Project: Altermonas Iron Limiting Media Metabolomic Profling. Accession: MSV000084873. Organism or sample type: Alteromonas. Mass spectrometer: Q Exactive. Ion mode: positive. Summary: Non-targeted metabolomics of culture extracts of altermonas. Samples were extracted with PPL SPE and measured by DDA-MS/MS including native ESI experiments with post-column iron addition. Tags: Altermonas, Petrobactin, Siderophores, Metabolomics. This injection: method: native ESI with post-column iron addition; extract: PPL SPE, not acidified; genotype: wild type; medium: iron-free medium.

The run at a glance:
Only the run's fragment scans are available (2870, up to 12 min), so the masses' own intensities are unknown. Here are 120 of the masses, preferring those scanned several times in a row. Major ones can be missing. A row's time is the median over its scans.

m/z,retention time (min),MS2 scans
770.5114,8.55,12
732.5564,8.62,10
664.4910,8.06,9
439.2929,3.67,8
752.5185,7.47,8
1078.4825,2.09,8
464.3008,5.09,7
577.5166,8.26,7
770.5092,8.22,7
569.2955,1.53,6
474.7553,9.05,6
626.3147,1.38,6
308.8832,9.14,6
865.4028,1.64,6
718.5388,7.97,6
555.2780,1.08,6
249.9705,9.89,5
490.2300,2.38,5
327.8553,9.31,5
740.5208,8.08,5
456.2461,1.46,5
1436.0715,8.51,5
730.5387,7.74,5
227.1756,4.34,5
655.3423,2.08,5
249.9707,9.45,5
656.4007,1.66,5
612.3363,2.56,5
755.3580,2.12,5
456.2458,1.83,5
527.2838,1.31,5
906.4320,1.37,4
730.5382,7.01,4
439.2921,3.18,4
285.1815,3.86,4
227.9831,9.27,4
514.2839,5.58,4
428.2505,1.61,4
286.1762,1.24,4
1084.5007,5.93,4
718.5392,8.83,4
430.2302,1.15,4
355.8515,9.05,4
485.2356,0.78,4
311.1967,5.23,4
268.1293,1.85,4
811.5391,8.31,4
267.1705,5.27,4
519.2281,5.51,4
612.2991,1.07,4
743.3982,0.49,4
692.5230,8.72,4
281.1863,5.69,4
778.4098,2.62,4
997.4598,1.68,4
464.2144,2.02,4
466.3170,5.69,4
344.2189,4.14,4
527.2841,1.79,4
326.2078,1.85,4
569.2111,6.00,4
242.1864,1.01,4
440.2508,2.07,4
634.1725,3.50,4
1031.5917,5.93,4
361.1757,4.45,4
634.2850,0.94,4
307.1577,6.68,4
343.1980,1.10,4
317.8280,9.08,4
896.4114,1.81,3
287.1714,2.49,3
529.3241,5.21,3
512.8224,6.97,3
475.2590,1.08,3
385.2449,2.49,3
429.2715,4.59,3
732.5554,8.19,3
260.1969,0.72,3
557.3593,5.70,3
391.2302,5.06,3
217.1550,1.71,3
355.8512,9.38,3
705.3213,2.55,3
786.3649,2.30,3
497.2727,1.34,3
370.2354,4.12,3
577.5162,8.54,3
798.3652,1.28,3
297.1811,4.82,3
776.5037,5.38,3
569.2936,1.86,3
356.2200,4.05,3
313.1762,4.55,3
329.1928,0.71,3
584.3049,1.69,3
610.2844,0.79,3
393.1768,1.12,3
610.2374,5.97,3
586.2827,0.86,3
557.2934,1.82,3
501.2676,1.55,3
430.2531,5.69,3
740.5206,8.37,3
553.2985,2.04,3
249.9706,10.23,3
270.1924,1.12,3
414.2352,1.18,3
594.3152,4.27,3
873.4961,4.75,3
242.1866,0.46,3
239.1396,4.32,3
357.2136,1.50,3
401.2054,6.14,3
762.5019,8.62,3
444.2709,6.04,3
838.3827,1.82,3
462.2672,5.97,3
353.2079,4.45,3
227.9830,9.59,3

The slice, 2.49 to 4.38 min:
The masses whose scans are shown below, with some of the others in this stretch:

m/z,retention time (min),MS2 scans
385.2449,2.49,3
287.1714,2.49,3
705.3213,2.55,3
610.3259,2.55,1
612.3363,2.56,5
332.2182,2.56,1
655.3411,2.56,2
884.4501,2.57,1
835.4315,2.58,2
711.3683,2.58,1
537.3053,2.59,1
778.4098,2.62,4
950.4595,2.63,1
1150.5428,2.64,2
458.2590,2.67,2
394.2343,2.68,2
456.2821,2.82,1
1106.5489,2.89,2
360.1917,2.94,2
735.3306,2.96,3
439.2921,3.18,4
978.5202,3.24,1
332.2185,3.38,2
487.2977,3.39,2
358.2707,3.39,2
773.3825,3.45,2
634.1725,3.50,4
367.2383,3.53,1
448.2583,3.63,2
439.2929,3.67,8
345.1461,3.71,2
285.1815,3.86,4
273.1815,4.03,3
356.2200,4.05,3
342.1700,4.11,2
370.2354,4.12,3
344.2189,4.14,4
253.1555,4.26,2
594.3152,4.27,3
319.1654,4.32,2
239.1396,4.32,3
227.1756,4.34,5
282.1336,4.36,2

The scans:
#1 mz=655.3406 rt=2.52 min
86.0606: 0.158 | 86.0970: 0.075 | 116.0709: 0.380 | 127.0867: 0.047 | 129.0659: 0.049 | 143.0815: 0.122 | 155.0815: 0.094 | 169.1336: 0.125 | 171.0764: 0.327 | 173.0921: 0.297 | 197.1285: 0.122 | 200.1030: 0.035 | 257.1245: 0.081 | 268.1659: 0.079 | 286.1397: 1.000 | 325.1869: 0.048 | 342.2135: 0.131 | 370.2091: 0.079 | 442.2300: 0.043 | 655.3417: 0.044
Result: Ion C28H47N8O10+, likely [M+H]+ of C28H46N8O10; structure open. Estimated probability 0.86.
Peak assignments:
- 86.0606 C4H8NO+
- 86.0970 C5H12N+
- 116.0709 C5H10NO2+
- 127.0867 C6H11N2O+
- 129.0659 C5H9N2O2+
- 143.0815 C6H11N2O2+
- 155.0815 C7H11N2O2+
- 169.1336 C9H17N2O+
- 171.0764 C7H11N2O3+
- 173.0921 C7H13N2O3+
- 197.1285 C10H17N2O2+
- 268.1659 C13H22N3O3+
- 286.1397 C12H20N3O5+
- 370.2091 C16H28N5O5+
- 442.2300 C19H32N5O7+
- 655.3417 precursor

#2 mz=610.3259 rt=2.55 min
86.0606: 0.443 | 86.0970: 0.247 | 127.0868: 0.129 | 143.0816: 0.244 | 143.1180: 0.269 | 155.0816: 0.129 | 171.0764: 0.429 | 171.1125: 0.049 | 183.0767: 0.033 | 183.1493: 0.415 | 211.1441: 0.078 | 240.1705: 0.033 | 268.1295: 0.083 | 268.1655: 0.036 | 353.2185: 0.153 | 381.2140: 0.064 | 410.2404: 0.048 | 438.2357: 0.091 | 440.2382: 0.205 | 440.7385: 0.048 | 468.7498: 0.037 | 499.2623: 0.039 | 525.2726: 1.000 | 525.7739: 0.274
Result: Low-mass fragments fit 171.0764 C7H11N2O3+, 155.0816 C7H11N2O2+, 143.1180 C7H15N2O+, 143.0816 C6H11N2O2+, 127.0868 C6H11N2O+, 86.0970 C5H12N+, 86.0606 C4H8NO+.

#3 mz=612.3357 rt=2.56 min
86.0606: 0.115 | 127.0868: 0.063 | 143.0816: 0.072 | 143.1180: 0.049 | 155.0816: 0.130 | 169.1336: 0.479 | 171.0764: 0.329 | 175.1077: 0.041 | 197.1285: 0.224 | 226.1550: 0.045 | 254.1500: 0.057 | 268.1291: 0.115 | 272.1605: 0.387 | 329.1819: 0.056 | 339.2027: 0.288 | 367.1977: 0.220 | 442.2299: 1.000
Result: Ion formula probably C27H46N7O9+. Estimated probability 0.60.
Peak assignments:
- 86.0606 C4H8NO+
- 127.0868 C6H11N2O+
- 143.0816 C6H11N2O2+
- 143.1180 C7H15N2O+
- 155.0816 C7H11N2O2+
- 169.1336 C9H17N2O+
- 171.0764 C7H11N2O3+
- 175.1077 C7H15N2O3+
- 197.1285 C10H17N2O2+
- 226.1550 C11H20N3O2+
- 254.1500 C12H20N3O3+
- 268.1291 C12H18N3O4+
- 272.1605 C12H22N3O4+
- 442.2299 C19H32N5O7+

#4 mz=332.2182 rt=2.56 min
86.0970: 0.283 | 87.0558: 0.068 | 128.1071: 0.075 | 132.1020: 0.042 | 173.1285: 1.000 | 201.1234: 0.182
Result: Ion C15H30N3O5+, likely [M+H]+ of C15H29N3O5; structure open. Estimated probability 1.00. Class: Carboxylic acids and derivatives.
Possible structures for C15H29N3O5 [M+H]+ (probability):
- Ser-Ile-Ile, CCC(C)C(NC(=O)C(NC(=O)C(N)CO)C(C)CC)C(=O)O: 16%
- Ser-Ile-Leu, CCC(C)C(NC(=O)C(N)CO)C(=O)NC(CC(C)C)C(=O)O: 10%
- Ser-Leu-Leu, CC(C)CC(NC(=O)C(CC(C)C)NC(=O)C(N)CO)C(=O)O: 4%
- Ser-Leu-Ile, CCC(C)C(NC(=O)C(CC(C)C)NC(=O)C(N)CO)C(=O)O: 4%
- something else: 66%
Peak assignments:
- 86.0970 C5H12N+
- 87.0558 C3H7N2O+
- 128.1071 C7H14NO+
- 132.1020 C6H14NO2+
- 173.1285 C8H17N2O2+
- 201.1234 C9H17N2O3+

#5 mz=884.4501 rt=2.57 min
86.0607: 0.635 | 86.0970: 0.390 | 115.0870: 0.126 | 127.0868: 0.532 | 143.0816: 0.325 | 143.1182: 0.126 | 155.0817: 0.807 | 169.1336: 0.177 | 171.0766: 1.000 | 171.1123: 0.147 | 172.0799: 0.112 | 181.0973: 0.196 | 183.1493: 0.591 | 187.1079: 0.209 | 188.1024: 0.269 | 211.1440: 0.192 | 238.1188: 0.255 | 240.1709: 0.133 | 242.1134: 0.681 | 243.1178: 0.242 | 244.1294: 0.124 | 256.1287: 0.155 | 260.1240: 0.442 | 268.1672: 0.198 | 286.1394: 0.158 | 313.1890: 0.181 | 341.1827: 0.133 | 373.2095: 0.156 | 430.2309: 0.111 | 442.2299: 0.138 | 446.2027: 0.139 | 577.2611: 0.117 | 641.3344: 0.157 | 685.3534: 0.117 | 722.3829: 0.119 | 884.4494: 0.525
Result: Low-mass fragments fit 171.0766 C7H11N2O3+, 169.1336 C9H17N2O+, 155.0817 C7H11N2O2+, 143.1182 C7H15N2O+, 143.0816 C6H11N2O2+, 127.0868 C6H11N2O+, 115.0870 C5H11N2O+, 86.0970 C5H12N+, 86.0607 C4H8NO+.

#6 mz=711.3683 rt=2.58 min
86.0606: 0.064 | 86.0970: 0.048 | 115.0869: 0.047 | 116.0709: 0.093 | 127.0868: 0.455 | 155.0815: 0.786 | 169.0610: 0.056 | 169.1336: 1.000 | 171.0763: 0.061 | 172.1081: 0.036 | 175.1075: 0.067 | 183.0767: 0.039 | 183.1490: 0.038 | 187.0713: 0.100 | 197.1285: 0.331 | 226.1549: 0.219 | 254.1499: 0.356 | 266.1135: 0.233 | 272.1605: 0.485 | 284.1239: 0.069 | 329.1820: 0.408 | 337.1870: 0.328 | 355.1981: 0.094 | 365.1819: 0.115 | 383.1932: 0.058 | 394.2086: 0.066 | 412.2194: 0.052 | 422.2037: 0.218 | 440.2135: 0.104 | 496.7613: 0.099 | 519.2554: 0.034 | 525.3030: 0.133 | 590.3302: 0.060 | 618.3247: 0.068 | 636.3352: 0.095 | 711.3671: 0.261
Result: Ion C31H51N8O11+, likely [M+H]+ of C31H50N8O11; structure open. Estimated probability 0.79.
Peak assignments:
- 86.0606 C4H8NO+
- 86.0970 C5H12N+
- 115.0869 C5H11N2O+
- 116.0709 C5H10NO2+
- 127.0868 C6H11N2O+
- 155.0815 C7H11N2O2+
- 169.0610 C7H9N2O3+
- 169.1336 C9H17N2O+
- 171.0763 C7H11N2O3+
- 175.1075 C7H15N2O3+
- 187.0713 C7H11N2O4+
- 197.1285 C10H17N2O2+
- 226.1549 C11H20N3O2+
- 254.1499 C12H20N3O3+
- 266.1135 C12H16N3O4+
- 272.1605 C12H22N3O4+
- 284.1239 C12H18N3O5+
- 618.3247 C29H44N7O8+
- 636.3352 C29H46N7O9+
- 711.3671 precursor

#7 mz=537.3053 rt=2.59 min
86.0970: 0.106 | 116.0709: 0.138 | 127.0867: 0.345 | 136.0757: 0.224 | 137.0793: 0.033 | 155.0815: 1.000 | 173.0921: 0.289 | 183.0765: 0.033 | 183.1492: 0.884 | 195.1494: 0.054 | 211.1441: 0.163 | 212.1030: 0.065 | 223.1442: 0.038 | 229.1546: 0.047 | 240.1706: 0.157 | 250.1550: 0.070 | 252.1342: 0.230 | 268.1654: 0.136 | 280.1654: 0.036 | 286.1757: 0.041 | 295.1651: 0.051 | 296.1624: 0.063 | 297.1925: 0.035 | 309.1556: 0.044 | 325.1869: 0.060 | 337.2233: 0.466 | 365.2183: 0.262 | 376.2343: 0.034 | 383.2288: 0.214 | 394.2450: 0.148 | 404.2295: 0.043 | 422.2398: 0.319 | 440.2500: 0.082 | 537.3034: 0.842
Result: Tentatively CCC(C)C(NC(=O)C1CCCN1C(=O)CNC(=O)C1CCCN1)C(=O)NCC(=O)N1CCCC1C(=O)O or a related isomer (C25H40N6O7, [M+H]+). Estimated probability 0.52.
Possible structures for C25H40N6O7 [M+H]+ (probability):
- CCC(C)C(NC(=O)C1CCCN1C(=O)CNC(=O)C1CCCN1)C(=O)NCC(=O)N1CCCC1C(=O)O: 29%
- CC(C)CC(NC(=O)C1CCCN1C(=O)CNC(=O)C1CCCN1)C(=O)NCC(=O)N1CCCC1C(=O)O (in silico): 7%
- something else: 64%
Peak assignments:
- 86.0970 C5H12N+
- 116.0709 C5H10NO2+
- 127.0867 C6H11N2O+
- 136.0757 C8H10NO+
- 155.0815 C7H11N2O2+
- 173.0921 C7H13N2O3+
- 183.1492 C10H19N2O+
- 195.1494 C11H19N2O+
- 211.1441 C11H19N2O2+
- 212.1030 C9H14N3O3+
- 229.1546 C11H21N2O3+
- 240.1706 C12H22N3O2+
- 250.1550 C13H20N3O2+
- 252.1342 C12H18N3O3+
- 268.1654 C13H22N3O3+
- 286.1757 C13H24N3O4+
- 295.1651 C15H23N2O4+
- 309.1556 C14H21N4O4+
- 325.1869 C15H25N4O4+
- 365.2183 C18H29N4O4+
- 383.2288 C18H31N4O5+
- 394.2450 C19H32N5O4+
- 404.2295 C20H30N5O4+
- 422.2398 C20H32N5O5+
- 440.2500 C20H34N5O6+
- 537.3034 precursor

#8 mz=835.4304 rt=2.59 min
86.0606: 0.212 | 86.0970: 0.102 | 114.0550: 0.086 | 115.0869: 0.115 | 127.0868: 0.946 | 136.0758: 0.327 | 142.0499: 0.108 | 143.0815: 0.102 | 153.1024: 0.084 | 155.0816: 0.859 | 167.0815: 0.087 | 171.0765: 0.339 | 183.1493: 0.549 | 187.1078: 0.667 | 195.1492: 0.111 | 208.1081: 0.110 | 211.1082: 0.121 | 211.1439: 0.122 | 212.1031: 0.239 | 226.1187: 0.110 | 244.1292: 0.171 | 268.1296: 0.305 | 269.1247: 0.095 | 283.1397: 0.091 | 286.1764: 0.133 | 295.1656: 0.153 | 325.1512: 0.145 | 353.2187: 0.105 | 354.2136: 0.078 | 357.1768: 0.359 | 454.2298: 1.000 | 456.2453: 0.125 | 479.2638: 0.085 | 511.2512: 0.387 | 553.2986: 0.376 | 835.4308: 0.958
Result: Ion formula probably C37H59N10O12+. Estimated probability 0.67.
Peak assignments:
- 86.0606 C4H8NO+
- 86.0970 C5H12N+
- 114.0550 C5H8NO2+
- 115.0869 C5H11N2O+
- 127.0868 C6H11N2O+
- 136.0758 C8H10NO+
- 142.0499 C6H8NO3+
- 143.0815 C6H11N2O2+
- 153.1024 C8H13N2O+
- 155.0816 C7H11N2O2+
- 167.0815 C8H11N2O2+
- 171.0765 C7H11N2O3+
- 183.1493 C10H19N2O+
- 187.1078 C8H15N2O3+
- 195.1492 C11H19N2O+
- 208.1081 C10H14N3O2+
- 211.1082 C10H15N2O3+
- 211.1439 C11H19N2O2+
- 212.1031 C9H14N3O3+
- 226.1187 C10H16N3O3+
- 244.1292 C10H18N3O4+
- 268.1296 C12H18N3O4+
- 269.1247 C11H17N4O4+
- 286.1764 C13H24N3O4+
- 295.1656 C15H23N2O4+
- 835.4308 precursor

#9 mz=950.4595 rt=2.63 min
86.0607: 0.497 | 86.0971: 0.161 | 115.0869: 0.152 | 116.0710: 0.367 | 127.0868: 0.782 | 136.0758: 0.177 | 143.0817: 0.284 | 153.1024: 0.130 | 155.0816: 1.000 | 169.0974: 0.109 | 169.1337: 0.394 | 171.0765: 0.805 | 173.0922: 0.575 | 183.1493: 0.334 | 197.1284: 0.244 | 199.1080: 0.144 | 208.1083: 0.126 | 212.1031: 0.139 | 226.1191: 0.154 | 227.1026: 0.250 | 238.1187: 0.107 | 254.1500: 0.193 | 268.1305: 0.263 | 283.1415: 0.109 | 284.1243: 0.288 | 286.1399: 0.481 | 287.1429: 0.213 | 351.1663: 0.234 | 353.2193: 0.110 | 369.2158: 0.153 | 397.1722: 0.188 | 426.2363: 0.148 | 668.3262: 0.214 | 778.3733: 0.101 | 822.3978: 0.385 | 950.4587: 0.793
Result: Ion formula probably C41H64N11O15+. This ion alone may not settle the call. Estimated probability 0.66.
Peak assignments:
- 86.0607 C4H8NO+
- 86.0971 C5H12N+
- 115.0869 C5H11N2O+
- 116.0710 C5H10NO2+
- 127.0868 C6H11N2O+
- 136.0758 C8H10NO+
- 143.0817 C6H11N2O2+
- 153.1024 C8H13N2O+
- 155.0816 C7H11N2O2+
- 169.0974 C8H13N2O2+
- 169.1337 C9H17N2O+
- 171.0765 C7H11N2O3+
- 173.0922 C7H13N2O3+
- 183.1493 C10H19N2O+
- 197.1284 C10H17N2O2+
- 199.1080 C9H15N2O3+
- 208.1083 C10H14N3O2+
- 212.1031 C9H14N3O3+
- 226.1191 C10H16N3O3+
- 227.1026 C10H15N2O4+
- 238.1187 C11H16N3O3+
- 254.1500 C12H20N3O3+
- 284.1243 C12H18N3O5+
- 286.1399 C12H20N3O5+
- 369.2158 C18H25N8O+
- 950.4587 precursor

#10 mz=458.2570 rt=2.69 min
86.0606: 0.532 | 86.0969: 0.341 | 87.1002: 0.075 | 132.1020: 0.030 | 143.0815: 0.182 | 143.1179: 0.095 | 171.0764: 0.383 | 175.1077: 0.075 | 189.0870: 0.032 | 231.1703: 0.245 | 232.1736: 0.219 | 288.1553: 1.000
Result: Low-mass fragments fit 171.0764 C7H11N2O3+, 143.1179 C7H15N2O+, 143.0815 C6H11N2O2+, 86.0969 C5H12N+, 86.0606 C4H8NO+.

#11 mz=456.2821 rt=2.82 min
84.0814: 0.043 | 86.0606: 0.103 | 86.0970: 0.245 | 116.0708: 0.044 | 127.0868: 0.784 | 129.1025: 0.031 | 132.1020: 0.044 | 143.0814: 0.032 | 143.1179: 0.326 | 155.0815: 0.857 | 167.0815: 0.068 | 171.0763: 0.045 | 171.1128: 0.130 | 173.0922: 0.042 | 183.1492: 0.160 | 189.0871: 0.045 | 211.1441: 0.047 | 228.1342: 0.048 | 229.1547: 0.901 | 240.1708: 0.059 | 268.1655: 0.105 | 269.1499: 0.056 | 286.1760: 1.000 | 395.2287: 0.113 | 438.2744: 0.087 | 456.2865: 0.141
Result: Tentatively CCC(C)C(NC(=O)CNC(=O)C(CC(C)C)NC(=O)C1CCCN1C(=O)CN)C(=O)O or a related isomer (C21H37N5O6, [M+H]+). Estimated probability 0.50.
Peak assignments:
- 84.0814 C5H10N+
- 86.0606 C4H8NO+
- 86.0970 C5H12N+
- 116.0708 C5H10NO2+
- 127.0868 C6H11N2O+
- 132.1020 C6H14NO2+
- 143.1179 C7H15N2O+
- 155.0815 C7H11N2O2+
- 167.0815 C8H11N2O2+
- 171.0763 C7H11N2O3+
- 171.1128 C8H15N2O2+
- 173.0922 C7H13N2O3+
- 183.1492 C10H19N2O+
- 189.0871 C7H13N2O4+
- 211.1441 C11H19N2O2+
- 228.1342 C10H18N3O3+
- 229.1547 C11H21N2O3+
- 240.1708 C12H22N3O2+
- 268.1655 C13H22N3O3+
- 269.1499 C13H21N2O4+
- 286.1760 C13H24N3O4+
- 395.2287 C19H31N4O5+
- 456.2865 precursor

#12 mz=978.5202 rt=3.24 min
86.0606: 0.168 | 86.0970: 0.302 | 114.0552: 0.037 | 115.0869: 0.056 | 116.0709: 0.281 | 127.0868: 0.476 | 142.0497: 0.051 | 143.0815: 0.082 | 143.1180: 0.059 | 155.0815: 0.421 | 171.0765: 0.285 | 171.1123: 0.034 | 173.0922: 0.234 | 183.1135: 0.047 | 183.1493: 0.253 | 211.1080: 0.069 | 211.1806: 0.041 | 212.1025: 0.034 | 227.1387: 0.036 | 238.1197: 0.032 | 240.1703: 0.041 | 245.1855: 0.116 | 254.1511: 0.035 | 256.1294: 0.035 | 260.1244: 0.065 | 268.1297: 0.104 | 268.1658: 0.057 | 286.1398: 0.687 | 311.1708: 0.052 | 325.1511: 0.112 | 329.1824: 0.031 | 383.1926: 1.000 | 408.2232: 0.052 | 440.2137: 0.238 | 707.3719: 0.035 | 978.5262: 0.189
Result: Low-mass fragments fit 173.0922 C7H13N2O3+, 171.0765 C7H11N2O3+, 155.0815 C7H11N2O2+, 143.1180 C7H15N2O+, 143.0815 C6H11N2O2+, 142.0497 C6H8NO3+, 127.0868 C6H11N2O+, 116.0709 C5H10NO2+, 115.0869 C5H11N2O+, 86.0970 C5H12N+, 86.0606 C4H8NO+.

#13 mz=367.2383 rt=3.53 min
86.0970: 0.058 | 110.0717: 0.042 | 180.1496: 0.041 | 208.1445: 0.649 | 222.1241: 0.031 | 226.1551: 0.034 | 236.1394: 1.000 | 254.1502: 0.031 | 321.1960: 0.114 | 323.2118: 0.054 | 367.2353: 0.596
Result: Precursor loses C2H6O to 321.1960. Low-mass fragments fit 86.0970 C5H12N+.

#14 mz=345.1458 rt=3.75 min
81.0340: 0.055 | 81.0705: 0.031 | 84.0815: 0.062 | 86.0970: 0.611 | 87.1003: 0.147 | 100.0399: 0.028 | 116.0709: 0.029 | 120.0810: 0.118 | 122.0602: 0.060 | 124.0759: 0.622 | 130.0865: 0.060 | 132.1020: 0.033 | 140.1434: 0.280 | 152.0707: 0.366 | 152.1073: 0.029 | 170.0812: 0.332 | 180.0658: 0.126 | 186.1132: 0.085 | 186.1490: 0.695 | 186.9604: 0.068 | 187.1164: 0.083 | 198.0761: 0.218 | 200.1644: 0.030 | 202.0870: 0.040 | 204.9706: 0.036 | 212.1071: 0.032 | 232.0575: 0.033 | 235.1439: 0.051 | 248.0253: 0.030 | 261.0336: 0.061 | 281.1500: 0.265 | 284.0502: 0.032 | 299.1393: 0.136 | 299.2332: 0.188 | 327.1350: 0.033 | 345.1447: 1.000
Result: Ion formula probably C18H21N2O5+. Estimated probability 0.86.
Peak assignments:
- 81.0340 C5H5O+
- 81.0705 C6H9+
- 84.0815 C5H10N+
- 86.0970 C5H12N+
- 116.0709 C5H10NO2+
- 120.0810 C8H10N+
- 122.0602 C7H8NO+
- 124.0759 C7H10NO+
- 130.0865 C6H12NO2+
- 132.1020 C6H14NO2+
- 152.0707 C8H10NO2+
- 152.1073 C9H14NO+
- 170.0812 C8H12NO3+
- 180.0658 C9H10NO3+
- 186.1132 C9H16NO3+
- 198.0761 C9H12NO4+
- 202.0870 C12H12NO2+
- 212.1071 C14H14NO+
- 299.1393 C17H19N2O3+
- 327.1350 C18H19N2O4+
- 345.1447 precursor

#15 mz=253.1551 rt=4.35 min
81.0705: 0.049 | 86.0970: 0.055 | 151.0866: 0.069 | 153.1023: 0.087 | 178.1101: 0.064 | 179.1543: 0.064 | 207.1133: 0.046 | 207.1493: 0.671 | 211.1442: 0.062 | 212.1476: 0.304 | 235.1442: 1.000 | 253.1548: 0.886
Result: Ion C13H21N2O3+, likely [M+H]+ of C13H20N2O3; structure open. Estimated probability 0.80.
Peak assignments:
- 81.0705 C6H9+
- 86.0970 C5H12N+
- 151.0866 C8H11N2O+
- 153.1023 C8H13N2O+
- 179.1543 C11H19N2+
- 207.1133 C11H15N2O2+
- 207.1493 C12H19N2O+
- 211.1442 C11H19N2O2+
- 235.1442 C13H19N2O2+
- 253.1548 precursor

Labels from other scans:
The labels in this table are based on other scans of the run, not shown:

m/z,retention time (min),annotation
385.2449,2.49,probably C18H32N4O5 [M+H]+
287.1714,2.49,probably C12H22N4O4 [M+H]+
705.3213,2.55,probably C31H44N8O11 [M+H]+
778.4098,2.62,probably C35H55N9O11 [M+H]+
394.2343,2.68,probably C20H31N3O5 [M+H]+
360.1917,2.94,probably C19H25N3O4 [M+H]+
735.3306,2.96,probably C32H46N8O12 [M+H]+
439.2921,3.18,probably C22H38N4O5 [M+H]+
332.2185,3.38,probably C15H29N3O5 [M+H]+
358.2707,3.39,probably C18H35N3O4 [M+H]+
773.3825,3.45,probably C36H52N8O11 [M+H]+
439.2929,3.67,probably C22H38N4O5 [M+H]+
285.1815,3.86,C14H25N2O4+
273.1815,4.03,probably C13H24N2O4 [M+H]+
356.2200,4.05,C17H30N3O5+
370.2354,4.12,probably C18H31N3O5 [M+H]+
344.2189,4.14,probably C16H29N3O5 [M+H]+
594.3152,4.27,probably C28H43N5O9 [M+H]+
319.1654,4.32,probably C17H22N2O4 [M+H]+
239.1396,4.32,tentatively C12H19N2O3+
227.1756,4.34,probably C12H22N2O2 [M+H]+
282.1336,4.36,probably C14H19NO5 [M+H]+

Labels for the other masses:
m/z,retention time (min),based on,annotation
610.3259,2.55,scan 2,not assigned
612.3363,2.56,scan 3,tentatively C27H46N7O9+
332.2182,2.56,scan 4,probably C15H29N3O5 [M+H]+
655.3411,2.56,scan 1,probably C28H46N8O10 [M+H]+
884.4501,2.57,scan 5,not assigned
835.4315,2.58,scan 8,tentatively C37H59N10O12+
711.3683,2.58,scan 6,probably C31H50N8O11 [M+H]+
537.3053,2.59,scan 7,"tentatively CCC(C)C(NC(=O)C1CCCN1C(=O)CNC(=O)C1CCCN1)C(=O)NCC(=O)N1CCCC1C(=O)O or an isomer, C25H40N6O7 [M+H]+"
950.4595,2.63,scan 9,tentatively C41H64N11O15+
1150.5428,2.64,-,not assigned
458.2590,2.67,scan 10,not assigned
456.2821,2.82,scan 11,"tentatively CCC(C)C(NC(=O)CNC(=O)C(CC(C)C)NC(=O)C1CCCN1C(=O)CN)C(=O)O or an isomer, C21H37N5O6 [M+H]+"
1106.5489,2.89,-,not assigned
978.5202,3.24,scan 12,not assigned
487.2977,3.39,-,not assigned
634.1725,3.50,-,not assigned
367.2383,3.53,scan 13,not assigned
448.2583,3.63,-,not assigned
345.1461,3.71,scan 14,tentatively C18H21N2O5+
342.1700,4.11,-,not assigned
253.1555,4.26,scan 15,probably C13H20N2O3 [M+H]+